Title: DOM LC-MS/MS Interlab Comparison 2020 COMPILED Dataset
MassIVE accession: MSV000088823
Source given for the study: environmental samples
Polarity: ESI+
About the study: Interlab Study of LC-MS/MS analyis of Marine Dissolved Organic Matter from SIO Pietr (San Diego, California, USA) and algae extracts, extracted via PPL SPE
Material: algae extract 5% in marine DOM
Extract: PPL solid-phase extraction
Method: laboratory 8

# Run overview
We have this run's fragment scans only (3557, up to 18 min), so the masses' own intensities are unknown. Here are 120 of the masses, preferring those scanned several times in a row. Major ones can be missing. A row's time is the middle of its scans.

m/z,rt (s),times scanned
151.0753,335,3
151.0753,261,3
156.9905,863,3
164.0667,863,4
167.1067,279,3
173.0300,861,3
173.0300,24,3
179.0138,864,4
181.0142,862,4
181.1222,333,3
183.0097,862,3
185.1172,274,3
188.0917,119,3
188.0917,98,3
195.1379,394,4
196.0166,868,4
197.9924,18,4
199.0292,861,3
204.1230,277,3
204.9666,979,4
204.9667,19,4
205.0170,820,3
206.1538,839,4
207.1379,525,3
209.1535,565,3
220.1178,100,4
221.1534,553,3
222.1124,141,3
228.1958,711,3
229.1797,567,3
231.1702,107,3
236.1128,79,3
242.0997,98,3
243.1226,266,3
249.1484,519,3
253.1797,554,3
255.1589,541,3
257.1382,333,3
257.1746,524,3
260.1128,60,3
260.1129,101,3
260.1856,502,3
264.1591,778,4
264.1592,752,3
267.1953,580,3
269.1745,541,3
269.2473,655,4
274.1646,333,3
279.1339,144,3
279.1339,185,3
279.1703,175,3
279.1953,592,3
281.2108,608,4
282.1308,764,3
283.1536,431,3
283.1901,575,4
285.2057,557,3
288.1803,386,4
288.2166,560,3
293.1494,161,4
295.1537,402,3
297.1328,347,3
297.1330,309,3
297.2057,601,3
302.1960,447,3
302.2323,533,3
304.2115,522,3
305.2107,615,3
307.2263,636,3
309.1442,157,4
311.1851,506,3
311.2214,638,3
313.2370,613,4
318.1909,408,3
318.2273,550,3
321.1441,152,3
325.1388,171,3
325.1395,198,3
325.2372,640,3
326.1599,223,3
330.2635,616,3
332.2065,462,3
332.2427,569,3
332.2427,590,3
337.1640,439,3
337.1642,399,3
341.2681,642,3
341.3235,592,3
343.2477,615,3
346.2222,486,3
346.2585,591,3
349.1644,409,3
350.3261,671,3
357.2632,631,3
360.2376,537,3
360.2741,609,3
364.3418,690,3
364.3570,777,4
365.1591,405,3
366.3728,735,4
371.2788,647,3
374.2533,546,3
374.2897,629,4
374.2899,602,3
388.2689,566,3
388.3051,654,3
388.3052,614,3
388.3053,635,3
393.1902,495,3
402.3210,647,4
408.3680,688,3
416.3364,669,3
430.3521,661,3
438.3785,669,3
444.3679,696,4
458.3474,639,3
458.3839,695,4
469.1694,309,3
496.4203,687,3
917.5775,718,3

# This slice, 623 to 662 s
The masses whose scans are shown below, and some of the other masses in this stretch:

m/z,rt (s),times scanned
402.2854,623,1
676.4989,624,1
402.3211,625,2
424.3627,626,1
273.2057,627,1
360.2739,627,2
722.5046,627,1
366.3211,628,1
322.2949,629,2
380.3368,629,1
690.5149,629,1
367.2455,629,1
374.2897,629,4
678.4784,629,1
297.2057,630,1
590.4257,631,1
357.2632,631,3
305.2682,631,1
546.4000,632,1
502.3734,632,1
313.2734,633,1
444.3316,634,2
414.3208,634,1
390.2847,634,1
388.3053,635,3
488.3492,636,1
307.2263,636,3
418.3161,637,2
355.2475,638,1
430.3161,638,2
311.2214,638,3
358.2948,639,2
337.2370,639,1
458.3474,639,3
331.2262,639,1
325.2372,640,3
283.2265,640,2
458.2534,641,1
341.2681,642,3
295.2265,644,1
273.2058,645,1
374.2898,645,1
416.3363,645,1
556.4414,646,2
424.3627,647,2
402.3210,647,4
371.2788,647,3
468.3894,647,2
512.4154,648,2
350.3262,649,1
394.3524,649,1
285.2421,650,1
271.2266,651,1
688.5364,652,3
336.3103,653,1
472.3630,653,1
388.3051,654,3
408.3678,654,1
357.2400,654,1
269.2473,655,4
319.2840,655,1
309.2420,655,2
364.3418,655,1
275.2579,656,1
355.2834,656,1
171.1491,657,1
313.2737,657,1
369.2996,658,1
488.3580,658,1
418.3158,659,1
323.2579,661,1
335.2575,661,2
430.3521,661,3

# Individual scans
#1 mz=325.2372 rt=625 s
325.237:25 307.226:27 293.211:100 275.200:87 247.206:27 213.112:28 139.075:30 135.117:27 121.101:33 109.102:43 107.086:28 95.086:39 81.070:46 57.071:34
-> The ion is C19H33O4+. Confidence 1.00.
Fragment ions: 325.237: C19H33O4+ precursor; 307.226: C19H31O3+ loss of H2O; 293.211: C18H29O3+ loss of CH4O; 275.200: C18H27O2+; 247.206: C17H27O+ loss of C2H6O3; 213.112: C11H17O4+; 139.075: C8H11O2+; 135.117: C10H15+; 121.101: C9H13+; 109.102: C8H13+; 107.086: C8H11+; 95.086: C7H11+; 81.070: C6H9+; 57.071: C4H9+

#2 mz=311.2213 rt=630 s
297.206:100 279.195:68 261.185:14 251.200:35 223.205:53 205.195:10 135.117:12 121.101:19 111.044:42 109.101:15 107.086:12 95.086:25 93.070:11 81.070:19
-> The ion is C18H31O4+. Confidence 1.00.
Fragment ions: 297.206: C17H29O4+ loss of CH2; 279.195: C17H27O3+ loss of CH4O; 261.185: C17H25O2+; 251.200: C16H27O2+ loss of C2H4O2; 223.205: C15H27O+ loss of C3H4O3; 205.195: C15H25+; 135.117: C10H15+; 121.101: C9H13+; 111.044: C6H7O2+; 109.101: C8H13+; 107.086: C8H11+; 95.086: C7H11+; 93.070: C7H9+; 81.070: C6H9+

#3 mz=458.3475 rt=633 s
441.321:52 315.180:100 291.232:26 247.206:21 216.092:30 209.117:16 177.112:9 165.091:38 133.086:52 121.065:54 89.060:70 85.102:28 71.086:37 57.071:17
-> The ion is C25H48NO6+. Confidence 1.00.
Fragment ions: 441.321: C25H45O6+ loss of NH3; 315.180: C16H27O6+; 247.206: C17H27O+; 209.117: C12H17O3+; 165.091: C10H13O2+; 121.065: C8H9O+; 85.102: C6H13+; 71.086: C5H11+; 57.071: C4H9+

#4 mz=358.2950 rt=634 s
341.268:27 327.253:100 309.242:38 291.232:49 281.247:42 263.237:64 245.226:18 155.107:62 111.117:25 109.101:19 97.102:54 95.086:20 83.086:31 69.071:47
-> The ion is C20H40NO4+. Confidence 1.00.
Fragment ions: 341.268: C20H37O4+ loss of NH3; 327.253: C19H35O4+ loss of CH5N; 309.242: C19H33O3+; 291.232: C19H31O2+; 281.247: C18H33O2+ loss of C2H7NO2; 263.237: C18H31O+; 245.226: C18H29+; 155.107: C9H15O2+; 111.117: C8H15+; 109.101: C8H13+; 97.102: C7H13+; 95.086: C7H11+; 83.086: C6H11+; 69.071: C5H9+

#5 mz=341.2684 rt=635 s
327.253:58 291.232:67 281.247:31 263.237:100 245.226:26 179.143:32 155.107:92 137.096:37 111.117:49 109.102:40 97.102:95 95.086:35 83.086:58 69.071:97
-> The ion is C20H37O4+. Confidence 1.00.
Fragment ions: 327.253: C19H35O4+ loss of CH2; 291.232: C19H31O2+; 281.247: C18H33O2+ loss of C2H4O2; 263.237: C18H31O+ loss of C2H6O3; 245.226: C18H29+; 179.143: C12H19O+; 155.107: C9H15O2+; 137.096: C9H13O+; 111.117: C8H15+; 109.102: C8H13+; 97.102: C7H13+; 95.086: C7H11+; 83.086: C6H11+; 69.071: C5H9+

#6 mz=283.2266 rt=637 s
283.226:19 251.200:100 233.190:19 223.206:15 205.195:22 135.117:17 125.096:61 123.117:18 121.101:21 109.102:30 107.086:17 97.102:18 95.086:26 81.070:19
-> The ion is C17H31O3+. Confidence 1.00. Class: Fatty Acyls.
Fragment ions: 283.226: C17H31O3+ precursor; 251.200: C16H27O2+ loss of CH4O; 233.190: C16H25O+; 223.206: C15H27O+ loss of C2H4O2; 205.195: C15H25+ loss of C2H6O3; 135.117: C10H15+; 125.096: C8H13O+; 123.117: C9H15+; 121.101: C9H13+; 109.102: C8H13+; 107.086: C8H11+; 97.102: C7H13+; 95.086: C7H11+; 81.070: C6H9+

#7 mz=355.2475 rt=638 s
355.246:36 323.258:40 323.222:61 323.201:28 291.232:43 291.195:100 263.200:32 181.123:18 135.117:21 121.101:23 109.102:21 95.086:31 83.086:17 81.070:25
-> C20H35O5+; most likely C20H34O5 as [M+H]+. No structure assigned. Confidence 0.92.
Fragment ions: 355.246: C20H35O5+ precursor; 323.222: C19H31O4+ loss of CH4O; 291.232: C19H31O2+ loss of CH2O2 + H2O; 291.195: C18H27O3+; 263.200: C17H27O2+ loss of C3H8O3; 181.123: C11H17O2+; 135.117: C10H15+; 121.101: C9H13+; 109.102: C8H13+; 95.086: C7H11+; 83.086: C6H11+; 81.070: C6H9+

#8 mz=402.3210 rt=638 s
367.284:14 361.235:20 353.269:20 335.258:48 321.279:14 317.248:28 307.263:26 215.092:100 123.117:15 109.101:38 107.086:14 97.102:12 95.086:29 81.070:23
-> The ion is C22H44NO5+. Confidence 0.97.
Fragment ions: 367.284: C22H39O4+ loss of H2O + NH3; 353.269: C21H37O4+; 335.258: C21H35O3+; 321.279: C21H37O2+; 317.248: C21H33O2+; 307.263: C20H35O2+; 215.092: C10H15O5+; 123.117: C9H15+; 109.101: C8H13+; 107.086: C8H11+; 97.102: C7H13+; 95.086: C7H11+; 81.070: C6H9+

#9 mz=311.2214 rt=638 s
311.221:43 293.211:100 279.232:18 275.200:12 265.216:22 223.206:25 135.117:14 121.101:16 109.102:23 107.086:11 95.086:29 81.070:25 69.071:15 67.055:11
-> The ion is C18H31O4+. Confidence 0.99.
Fragment ions: 311.221: C18H31O4+ precursor; 293.211: C18H29O3+ loss of H2O; 275.200: C18H27O2+ loss of 2 H2O; 265.216: C17H29O2+ loss of CH2O2; 223.206: C15H27O+ loss of C3H4O3; 135.117: C10H15+; 121.101: C9H13+; 109.102: C8H13+; 107.086: C8H11+; 95.086: C7H11+; 81.070: C6H9+; 69.071: C5H9+; 67.055: C5H7+

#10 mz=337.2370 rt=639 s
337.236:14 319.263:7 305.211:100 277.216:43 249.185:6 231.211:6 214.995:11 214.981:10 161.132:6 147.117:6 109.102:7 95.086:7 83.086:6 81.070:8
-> The ion is C20H33O4+. Confidence 1.00.
Fragment ions: 337.236: C20H33O4+ precursor; 305.211: C19H29O3+ loss of CH4O; 277.216: C18H29O2+ loss of C2H4O2; 249.185: C16H25O2+ loss of C4H8O2; 231.211: C17H27+; 161.132: C12H17+; 147.117: C11H15+; 109.102: C8H13+; 95.086: C7H11+; 83.086: C6H11+; 81.070: C6H9+

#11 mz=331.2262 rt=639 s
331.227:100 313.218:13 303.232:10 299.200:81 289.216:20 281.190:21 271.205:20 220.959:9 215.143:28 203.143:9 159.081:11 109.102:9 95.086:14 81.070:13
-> The ion is C21H31O3+. Confidence 1.00.
Fragment ions: 331.227: C21H31O3+ precursor; 313.218: C21H29O2+ loss of H2O; 303.232: C20H31O2+ loss of CO; 299.200: C20H27O2+ loss of CH4O; 281.190: C20H25O+; 271.205: C19H27O+ loss of C2H4O2; 215.143: C15H19O+; 203.143: C14H19O+; 159.081: C11H11O+; 109.102: C8H13+; 95.086: C7H11+; 81.070: C6H9+

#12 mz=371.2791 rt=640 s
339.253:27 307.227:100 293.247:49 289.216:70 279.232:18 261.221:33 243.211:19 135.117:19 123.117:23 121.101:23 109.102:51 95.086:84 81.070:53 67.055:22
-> C21H39O5+; most likely C21H38O5 as [M+H]+. No structure assigned. Confidence 0.96.
Fragment ions: 339.253: C20H35O4+ loss of CH4O; 307.227: C19H31O3+; 293.247: C19H33O2+ loss of C2H6O3; 289.216: C19H29O2+; 279.232: C18H31O2+ loss of C3H8O3; 261.221: C18H29O+; 243.211: C18H27+; 135.117: C10H15+; 123.117: C9H15+; 121.101: C9H13+; 109.102: C8H13+; 95.086: C7H11+; 81.070: C6H9+; 67.055: C5H7+

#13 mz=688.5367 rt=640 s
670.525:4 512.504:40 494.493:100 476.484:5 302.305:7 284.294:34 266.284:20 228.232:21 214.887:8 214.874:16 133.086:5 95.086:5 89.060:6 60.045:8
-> Likely alpha-glucuronyl ceramide, CCCCCCCCCCCCCCCC(O)C(COC1OC(C(=O)O)C(O)C(O)C1O)NC(=O)CCCCCCCCCCCCC or a close isomer (C38H73NO9, [M+H]+). Confidence 0.74. Class: Sphingolipids.
Fragment ions: 670.525: C38H72NO8+ loss of H2O; 512.504: C32H66NO3+; 494.493: C32H64NO2+; 476.484: C32H62NO+; 284.294: C18H38NO+; 266.284: C18H36N+; 228.232: C14H30NO+; 95.086: C7H11+; 60.045: C2H6NO+

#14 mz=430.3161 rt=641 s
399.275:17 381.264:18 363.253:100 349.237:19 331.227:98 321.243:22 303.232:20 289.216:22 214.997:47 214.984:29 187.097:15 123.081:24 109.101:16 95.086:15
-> C23H44NO6+; most likely C23H40O6 as [M+NH4]+. No structure assigned. Confidence 0.95.
Fragment ions: 399.275: C22H39O6+ loss of CH5N; 381.264: C22H37O5+; 363.253: C22H35O4+; 349.237: C21H33O4+; 331.227: C21H31O3+; 321.243: C20H33O3+; 303.232: C20H31O2+; 187.097: C9H15O4+; 123.081: C8H11O+; 109.101: C8H13+; 95.086: C7H11+

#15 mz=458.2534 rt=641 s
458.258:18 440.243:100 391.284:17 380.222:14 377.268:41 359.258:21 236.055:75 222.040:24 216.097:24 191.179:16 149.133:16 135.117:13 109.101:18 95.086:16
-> The ion is C26H36NO6+. Confidence 0.99.
Fragment ions: 458.258: C26H36NO6+ precursor; 440.243: C26H34NO5+ loss of H2O; 380.222: C24H30NO3+ loss of C2H6O3; 359.258: C23H35O3+ loss of C3HNO3; 236.055: C11H10NO5+; 222.040: C10H8NO5+; 191.179: C14H23+; 149.133: C11H17+; 135.117: C10H15+; 109.101: C8H13+; 95.086: C7H11+

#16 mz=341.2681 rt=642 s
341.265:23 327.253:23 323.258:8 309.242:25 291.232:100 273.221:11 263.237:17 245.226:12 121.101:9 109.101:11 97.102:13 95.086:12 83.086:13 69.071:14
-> C20H37O4+; most likely C20H36O4 as [M+H]+. No structure assigned. Confidence 0.84.
Fragment ions: 327.253: C19H35O4+ loss of CH2; 323.258: C20H35O3+ loss of H2O; 309.242: C19H33O3+ loss of CH4O; 291.232: C19H31O2+; 273.221: C19H29O+; 263.237: C18H31O+ loss of C2H6O3; 245.226: C18H29+; 121.101: C9H13+; 109.101: C8H13+; 97.102: C7H13+; 95.086: C7H11+; 83.086: C6H11+; 69.071: C5H9+

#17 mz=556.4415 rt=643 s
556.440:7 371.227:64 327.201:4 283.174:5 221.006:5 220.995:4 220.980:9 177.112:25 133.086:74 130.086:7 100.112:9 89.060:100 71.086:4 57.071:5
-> The ion is C28H62NO9+. Confidence 1.00.
Fragment ions: 556.440: C28H62NO9+ precursor; 371.227: C16H35O9+; 177.112: C8H17O4+; 133.086: C6H13O3+; 89.060: C4H9O2+; 71.086: C5H11+; 57.071: C4H9+

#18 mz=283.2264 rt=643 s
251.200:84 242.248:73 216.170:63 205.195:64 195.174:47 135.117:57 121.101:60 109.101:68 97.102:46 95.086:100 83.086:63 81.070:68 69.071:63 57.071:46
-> The ion is C17H31O3+. Confidence 0.99.
Fragment ions: 251.200: C16H27O2+ loss of CH4O; 205.195: C15H25+ loss of C2H6O3; 195.174: C13H23O+ loss of C4H8O2; 135.117: C10H15+; 121.101: C9H13+; 109.101: C8H13+; 97.102: C7H13+; 95.086: C7H11+; 83.086: C6H11+; 81.070: C6H9+; 69.071: C5H9+; 57.071: C4H9+

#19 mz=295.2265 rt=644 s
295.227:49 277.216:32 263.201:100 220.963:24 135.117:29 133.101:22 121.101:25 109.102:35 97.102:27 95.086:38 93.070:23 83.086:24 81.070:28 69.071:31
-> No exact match. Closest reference: FA 18:2 ([M+H]+ 281.2475), shifted by +13.9793 (+O -H2). So [M+H]+ of C18H30O3. The scaffold is a hypothesis.
Fragment ions: 295.227: C18H31O3+ precursor; 277.216: C18H29O2+ loss of H2O; 135.117: C10H15+; 133.101: C10H13+; 121.101: C9H13+; 109.102: C8H13+; 97.102: C7H13+; 95.086: C7H11+; 93.070: C7H9+; 83.086: C6H11+; 81.070: C6H9+; 69.071: C5H9+

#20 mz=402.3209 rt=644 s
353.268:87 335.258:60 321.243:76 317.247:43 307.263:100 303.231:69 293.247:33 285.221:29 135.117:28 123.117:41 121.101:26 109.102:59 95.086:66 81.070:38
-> C22H44NO5+; most likely C22H40O5 as [M+NH4]+. No structure assigned. Confidence 0.94.
Fragment ions: 353.268: C21H37O4+; 335.258: C21H35O3+; 321.243: C20H33O3+; 317.247: C21H33O2+; 307.263: C20H35O2+; 303.231: C20H31O2+; 293.247: C19H33O2+; 135.117: C10H15+; 123.117: C9H15+; 121.101: C9H13+; 109.102: C8H13+; 95.086: C7H11+; 81.070: C6H9+

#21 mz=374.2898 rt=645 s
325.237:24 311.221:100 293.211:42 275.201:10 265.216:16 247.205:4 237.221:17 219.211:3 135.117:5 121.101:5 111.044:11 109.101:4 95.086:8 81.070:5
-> C20H40NO5+; most likely C20H36O5 as [M+NH4]+. No structure assigned. Confidence 0.99.
Fragment ions: 325.237: C19H33O4+; 311.221: C18H31O4+; 293.211: C18H29O3+; 275.201: C18H27O2+; 265.216: C17H29O2+; 237.221: C16H29O+; 135.117: C10H15+; 121.101: C9H13+; 111.044: C6H7O2+; 109.101: C8H13+; 95.086: C7H11+; 81.070: C6H9+

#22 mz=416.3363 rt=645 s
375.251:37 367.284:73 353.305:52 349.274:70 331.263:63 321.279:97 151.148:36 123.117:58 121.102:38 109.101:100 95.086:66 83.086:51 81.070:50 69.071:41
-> C23H46NO5+; most likely C23H42O5 as [M+NH4]+. No structure assigned. Confidence 0.92.
Fragment ions: 367.284: C22H39O4+; 353.305: C22H41O3+ loss of CH5NO2; 349.274: C22H37O3+; 331.263: C22H35O2+; 321.279: C21H37O2+; 151.148: C11H19+; 123.117: C9H15+; 121.102: C9H13+; 109.101: C8H13+; 95.086: C7H11+; 83.086: C6H11+; 81.070: C6H9+; 69.071: C5H9+

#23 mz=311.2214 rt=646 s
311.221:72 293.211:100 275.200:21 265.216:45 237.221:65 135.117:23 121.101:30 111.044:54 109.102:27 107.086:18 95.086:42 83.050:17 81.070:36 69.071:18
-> The ion is C18H31O4+. Confidence 0.97.
Fragment ions: 311.221: C18H31O4+ precursor; 293.211: C18H29O3+ loss of H2O; 275.200: C18H27O2+ loss of 2 H2O; 265.216: C17H29O2+ loss of CH2O2; 237.221: C16H29O+ loss of C2H2O3; 135.117: C10H15+; 121.101: C9H13+; 111.044: C6H7O2+; 109.102: C8H13+; 107.086: C8H11+; 95.086: C7H11+; 83.050: C5H7O+; 81.070: C6H9+; 69.071: C5H9+

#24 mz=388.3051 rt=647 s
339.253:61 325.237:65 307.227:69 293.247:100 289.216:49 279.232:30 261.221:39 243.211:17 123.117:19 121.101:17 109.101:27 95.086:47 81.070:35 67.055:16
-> The ion is C21H42NO5+. Confidence 1.00.
Fragment ions: 339.253: C20H35O4+; 325.237: C19H33O4+; 307.227: C19H31O3+; 293.247: C19H33O2+; 289.216: C19H29O2+; 279.232: C18H31O2+; 261.221: C18H29O+; 243.211: C18H27+; 123.117: C9H15+; 121.101: C9H13+; 109.101: C8H13+; 95.086: C7H11+; 81.070: C6H9+; 67.055: C5H7+

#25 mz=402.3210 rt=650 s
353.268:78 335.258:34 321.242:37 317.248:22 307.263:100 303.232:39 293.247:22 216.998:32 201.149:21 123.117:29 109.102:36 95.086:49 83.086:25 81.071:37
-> C22H44NO5+; most likely C22H40O5 as [M+NH4]+. No structure assigned. Confidence 0.99.
Fragment ions: 353.268: C21H37O4+; 335.258: C21H35O3+; 321.242: C20H33O3+; 317.248: C21H33O2+; 307.263: C20H35O2+; 303.232: C20H31O2+; 293.247: C19H33O2+; 201.149: C11H21O3+; 123.117: C9H15+; 109.102: C8H13+; 95.086: C7H11+; 83.086: C6H11+; 81.071: C6H9+

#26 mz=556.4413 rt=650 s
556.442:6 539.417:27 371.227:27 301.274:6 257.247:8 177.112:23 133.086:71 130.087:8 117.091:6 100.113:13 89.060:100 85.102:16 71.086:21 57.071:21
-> The ion is C28H62NO9+. Confidence 1.00.
Fragment ions: 556.442: C28H62NO9+ precursor; 539.417: C28H59O9+ loss of NH3; 371.227: C16H35O9+; 301.274: C18H37O3+; 257.247: C16H33O2+; 177.112: C8H17O4+; 133.086: C6H13O3+; 117.091: C6H13O2+; 89.060: C4H9O2+; 85.102: C6H13+; 71.086: C5H11+; 57.071: C4H9+

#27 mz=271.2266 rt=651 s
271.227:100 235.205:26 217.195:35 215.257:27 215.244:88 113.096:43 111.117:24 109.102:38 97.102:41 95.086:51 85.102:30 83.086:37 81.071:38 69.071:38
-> C16H31O3+; most likely C16H30O3 as [M+H]+. No structure assigned. Confidence 0.83.
Fragment ions: 271.227: C16H31O3+ precursor; 235.205: C16H27O+ loss of 2 H2O; 217.195: C16H25+ loss of 3 H2O; 113.096: C7H13O+; 111.117: C8H15+; 109.102: C8H13+; 97.102: C7H13+; 95.086: C7H11+; 85.102: C6H13+; 83.086: C6H11+; 81.071: C6H9+; 69.071: C5H9+

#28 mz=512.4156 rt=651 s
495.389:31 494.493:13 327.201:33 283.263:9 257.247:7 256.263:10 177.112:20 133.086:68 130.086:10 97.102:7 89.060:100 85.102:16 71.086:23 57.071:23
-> The ion is C26H58NO8+. Confidence 0.99.
Fragment ions: 495.389: C26H55O8+ loss of NH3; 327.201: C14H31O8+; 257.247: C16H33O2+; 256.263: C16H34NO+; 177.112: C8H17O4+; 133.086: C6H13O3+; 97.102: C7H13+; 89.060: C4H9O2+; 85.102: C6H13+; 71.086: C5H11+; 57.071: C4H9+

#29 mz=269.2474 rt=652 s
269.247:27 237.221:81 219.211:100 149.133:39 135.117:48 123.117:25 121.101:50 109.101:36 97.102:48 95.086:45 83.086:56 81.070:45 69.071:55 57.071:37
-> The ion is C17H33O2+. Confidence 1.00.
Candidates for C17H34O3 [M+H-H2O]+, with the chance of each: 7% methyl 7-hydroxyhexadecanoate, CCCCCCCCCC(O)CCCCCC(=O)OC; 7% methyl 10-hydroxyhexadecanoate, CCCCCCC(O)CCCCCCCCC(=O)OC; 6% methyl 8-hydroxyhexadecanoate, CCCCCCCCC(O)CCCCCCC(=O)OC; 5% methyl 6-hydroxyhexadecanoate, CCCCCCCCCCC(O)CCCCC(=O)OC; 3% methyl 9-hydroxyhexadecanoate, CCCCCCCC(O)CCCCCCCC(=O)OC; 72% none of these
Fragment ions: 269.247: C17H33O2+ precursor; 237.221: C16H29O+ loss of CH4O; 219.211: C16H27+; 135.117: C10H15+; 123.117: C9H15+; 121.101: C9H13+; 109.101: C8H13+; 97.102: C7H13+; 95.086: C7H11+; 83.086: C6H11+; 81.070: C6H9+; 69.071: C5H9+; 57.071: C4H9+

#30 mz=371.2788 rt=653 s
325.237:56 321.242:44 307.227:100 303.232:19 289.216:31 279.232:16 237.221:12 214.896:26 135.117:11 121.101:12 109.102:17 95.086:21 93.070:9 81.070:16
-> C21H39O5+; most likely C21H38O5 as [M+H]+. No structure assigned. Confidence 0.76.
Fragment ions: 325.237: C19H33O4+ loss of C2H6O; 321.242: C20H33O3+; 307.227: C19H31O3+; 303.232: C20H31O2+; 289.216: C19H29O2+; 279.232: C18H31O2+ loss of C3H8O3; 237.221: C16H29O+; 135.117: C10H15+; 121.101: C9H13+; 109.102: C8H13+; 95.086: C7H11+; 93.070: C7H9+; 81.070: C6H9+

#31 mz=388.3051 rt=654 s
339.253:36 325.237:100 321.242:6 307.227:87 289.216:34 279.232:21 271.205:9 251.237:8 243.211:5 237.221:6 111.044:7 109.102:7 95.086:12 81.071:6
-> The ion is C21H42NO5+. Confidence 1.00.
Fragment ions: 339.253: C20H35O4+; 325.237: C19H33O4+; 321.242: C20H33O3+; 307.227: C19H31O3+; 289.216: C19H29O2+; 279.232: C18H31O2+; 271.205: C19H27O+; 251.237: C17H31O+; 243.211: C18H27+; 237.221: C16H29O+; 111.044: C6H7O2+; 109.102: C8H13+; 95.086: C7H11+; 81.071: C6H9+

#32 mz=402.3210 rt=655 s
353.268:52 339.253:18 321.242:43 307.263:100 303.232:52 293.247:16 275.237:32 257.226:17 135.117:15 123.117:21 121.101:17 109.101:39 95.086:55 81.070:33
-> C22H44NO5+; most likely C22H40O5 as [M+NH4]+. No structure assigned. Confidence 0.96.
Fragment ions: 353.268: C21H37O4+; 339.253: C20H35O4+; 321.242: C20H33O3+; 307.263: C20H35O2+; 303.232: C20H31O2+; 275.237: C19H31O+; 257.226: C19H29+; 135.117: C10H15+; 123.117: C9H15+; 121.101: C9H13+; 109.101: C8H13+; 95.086: C7H11+; 81.070: C6H9+

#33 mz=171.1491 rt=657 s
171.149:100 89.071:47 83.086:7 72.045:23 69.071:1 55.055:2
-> C9H19N2O+; most likely C9H18N2O as [M+H]+. No structure assigned. Confidence 0.90.
Candidates for C9H18N2O [M+H]+, with the chance of each: 28% 3-Cyclohexyl-1,1-dimethylurea, CN(C)C(=O)NC1CCCCC1; 72% none of these
Fragment ions: 171.149: C9H19N2O+ precursor; 89.071: C3H9N2O+ loss of C6H10; 83.086: C6H11+ loss of C3H8N2O; 72.045: C3H6NO+ loss of C6H13N; 55.055: C4H7+

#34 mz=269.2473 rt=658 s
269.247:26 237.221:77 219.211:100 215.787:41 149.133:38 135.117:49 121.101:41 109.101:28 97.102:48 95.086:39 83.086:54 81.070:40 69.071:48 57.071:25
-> The ion is C17H33O2+. Confidence 1.00.
Candidates for C17H34O3 [M+H-H2O]+, with the chance of each: 7% methyl 7-hydroxyhexadecanoate, CCCCCCCCCC(O)CCCCCC(=O)OC; 7% methyl 10-hydroxyhexadecanoate, CCCCCCC(O)CCCCCCCCC(=O)OC; 6% methyl 8-hydroxyhexadecanoate, CCCCCCCCC(O)CCCCCCC(=O)OC; 5% methyl 6-hydroxyhexadecanoate, CCCCCCCCCCC(O)CCCCC(=O)OC; 3% methyl 9-hydroxyhexadecanoate, CCCCCCCC(O)CCCCCCCC(=O)OC; 72% none of these
Fragment ions: 269.247: C17H33O2+ precursor; 237.221: C16H29O+ loss of CH4O; 219.211: C16H27+; 135.117: C10H15+; 121.101: C9H13+; 109.101: C8H13+; 97.102: C7H13+; 95.086: C7H11+; 83.086: C6H11+; 81.070: C6H9+; 69.071: C5H9+; 57.071: C4H9+

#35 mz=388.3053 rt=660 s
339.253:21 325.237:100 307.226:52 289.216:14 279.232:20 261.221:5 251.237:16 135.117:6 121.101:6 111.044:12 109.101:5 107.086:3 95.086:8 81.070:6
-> C21H42NO5+; most likely C21H38O5 as [M+NH4]+. No structure assigned. Confidence 0.99.
Fragment ions: 339.253: C20H35O4+; 325.237: C19H33O4+; 307.226: C19H31O3+; 279.232: C18H31O2+; 261.221: C18H29O+; 251.237: C17H31O+; 135.117: C10H15+; 121.101: C9H13+; 111.044: C6H7O2+; 109.101: C8H13+; 95.086: C7H11+; 81.070: C6H9+

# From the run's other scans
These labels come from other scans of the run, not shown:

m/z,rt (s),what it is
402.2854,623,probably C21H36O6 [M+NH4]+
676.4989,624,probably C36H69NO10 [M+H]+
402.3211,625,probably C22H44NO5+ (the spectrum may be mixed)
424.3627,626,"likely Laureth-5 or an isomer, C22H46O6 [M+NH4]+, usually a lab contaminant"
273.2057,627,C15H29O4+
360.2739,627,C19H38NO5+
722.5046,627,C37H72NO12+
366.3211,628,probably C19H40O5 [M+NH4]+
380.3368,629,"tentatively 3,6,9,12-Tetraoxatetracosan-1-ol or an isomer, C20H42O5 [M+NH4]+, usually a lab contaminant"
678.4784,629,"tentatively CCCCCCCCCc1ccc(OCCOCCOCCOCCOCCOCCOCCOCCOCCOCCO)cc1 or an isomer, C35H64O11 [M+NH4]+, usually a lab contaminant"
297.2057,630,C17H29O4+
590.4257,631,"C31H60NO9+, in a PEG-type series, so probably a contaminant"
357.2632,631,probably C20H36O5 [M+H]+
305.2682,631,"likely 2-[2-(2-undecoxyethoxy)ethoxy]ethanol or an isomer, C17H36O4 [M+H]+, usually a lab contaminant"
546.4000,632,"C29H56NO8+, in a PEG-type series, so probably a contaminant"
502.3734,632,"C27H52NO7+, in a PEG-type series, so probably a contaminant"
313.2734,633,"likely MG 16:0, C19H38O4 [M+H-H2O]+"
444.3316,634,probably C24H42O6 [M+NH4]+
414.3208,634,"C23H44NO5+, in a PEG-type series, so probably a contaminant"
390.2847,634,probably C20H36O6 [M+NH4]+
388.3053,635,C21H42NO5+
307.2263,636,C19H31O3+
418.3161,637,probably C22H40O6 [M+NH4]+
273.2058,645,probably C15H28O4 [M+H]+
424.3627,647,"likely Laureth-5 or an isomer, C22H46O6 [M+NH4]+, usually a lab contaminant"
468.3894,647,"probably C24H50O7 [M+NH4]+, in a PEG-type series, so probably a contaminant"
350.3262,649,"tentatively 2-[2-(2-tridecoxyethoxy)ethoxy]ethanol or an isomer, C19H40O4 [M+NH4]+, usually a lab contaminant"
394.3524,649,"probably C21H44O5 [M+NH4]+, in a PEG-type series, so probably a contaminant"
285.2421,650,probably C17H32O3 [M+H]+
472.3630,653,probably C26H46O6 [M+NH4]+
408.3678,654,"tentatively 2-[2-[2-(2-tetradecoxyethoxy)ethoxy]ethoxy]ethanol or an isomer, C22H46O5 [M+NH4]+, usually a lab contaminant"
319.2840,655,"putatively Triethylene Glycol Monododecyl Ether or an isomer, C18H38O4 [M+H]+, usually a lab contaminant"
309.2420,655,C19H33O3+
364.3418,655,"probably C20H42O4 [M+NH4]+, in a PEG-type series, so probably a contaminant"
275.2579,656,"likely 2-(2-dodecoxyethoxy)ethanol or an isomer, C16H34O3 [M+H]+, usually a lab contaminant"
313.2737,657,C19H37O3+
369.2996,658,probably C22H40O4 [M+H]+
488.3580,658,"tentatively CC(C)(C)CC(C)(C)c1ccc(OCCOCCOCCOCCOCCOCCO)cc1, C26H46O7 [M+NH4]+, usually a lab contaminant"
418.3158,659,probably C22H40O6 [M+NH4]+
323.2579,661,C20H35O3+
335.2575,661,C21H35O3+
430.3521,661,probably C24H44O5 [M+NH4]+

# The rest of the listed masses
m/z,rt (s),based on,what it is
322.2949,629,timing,"probably [M+NH4]+ of the molecule that gives 305.2682 (likely 2-[2-(2-undecoxyethoxy)ethoxy]ethanol or an isomer), usually a lab contaminant"
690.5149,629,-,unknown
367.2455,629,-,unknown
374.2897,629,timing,probably [M+NH4]+ of the molecule that gives 357.2632 (C20H36O5)
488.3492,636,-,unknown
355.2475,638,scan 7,probably C20H34O5 [M+H]+
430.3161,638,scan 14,probably C23H40O6 [M+NH4]+
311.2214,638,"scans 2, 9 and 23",C18H31O4+
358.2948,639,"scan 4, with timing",probably [M+NH4]+ of the molecule that gives 341.2681 (C20H36O4)
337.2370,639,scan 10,"C20H33O4+, in a PEG-type series, so probably a contaminant"
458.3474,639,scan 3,"C25H48NO6+, in a PEG-type series, so probably a contaminant"
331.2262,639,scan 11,C21H31O3+
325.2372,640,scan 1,C19H33O4+
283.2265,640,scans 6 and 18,C17H31O3+
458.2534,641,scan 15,C26H36NO6+
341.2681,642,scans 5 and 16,probably C20H36O4 [M+H]+
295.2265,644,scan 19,probably C18H30O3 [M+H]+
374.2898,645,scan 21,probably C20H36O5 [M+NH4]+
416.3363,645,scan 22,probably C23H42O5 [M+NH4]+
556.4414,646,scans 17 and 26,"C28H62NO9+, in a PEG-type series, so probably a contaminant"
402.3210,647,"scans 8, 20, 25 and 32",probably C22H40O5 [M+NH4]+
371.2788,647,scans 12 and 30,probably C21H38O5 [M+H]+
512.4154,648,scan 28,"C26H58NO8+, in a PEG-type series, so probably a contaminant"
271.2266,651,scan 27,probably C16H30O3 [M+H]+
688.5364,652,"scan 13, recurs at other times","likely alpha-glucuronyl ceramide or an isomer, C38H73NO9 [M+H]+ (perhaps background, or a peak's tail)"
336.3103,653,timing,"probably [M+NH4]+ of the molecule that gives 319.2840 (putatively Triethylene Glycol Monododecyl Ether or an isomer), usually a lab contaminant"
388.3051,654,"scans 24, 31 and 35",probably C21H38O5 [M+NH4]+
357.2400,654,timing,"probably [M+K]+ of the molecule that gives 319.2840 (putatively Triethylene Glycol Monododecyl Ether or an isomer), usually a lab contaminant"
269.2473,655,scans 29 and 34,C17H33O2+
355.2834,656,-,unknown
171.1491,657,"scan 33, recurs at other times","probably C9H18N2O [M+H]+ (perhaps background, or a peak's tail)"

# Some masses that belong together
- At 631 s, 2 masses probably come from one molecule, C20H36O5: 357.2632 [M+H]+ and 374.2897 [M+NH4]+.
- At 631 s, 2 masses probably come from one molecule, likely 2-[2-(2-undecoxyethoxy)ethoxy]ethanol or an isomer (C17H36O4), usually a lab contaminant: 305.2682 [M+H]+ and 322.2949 [M+NH4]+.
- At 642 s, 2 masses probably come from one molecule, C20H36O4: 341.2681 [M+H]+ and 358.2948 [M+NH4]+.
- At 655 s, 3 masses probably come from one molecule, putatively Triethylene Glycol Monododecyl Ether or an isomer (C18H38O4), usually a lab contaminant: 319.2840 [M+H]+, 336.3103 [M+NH4]+ and 357.2400 [M+K]+.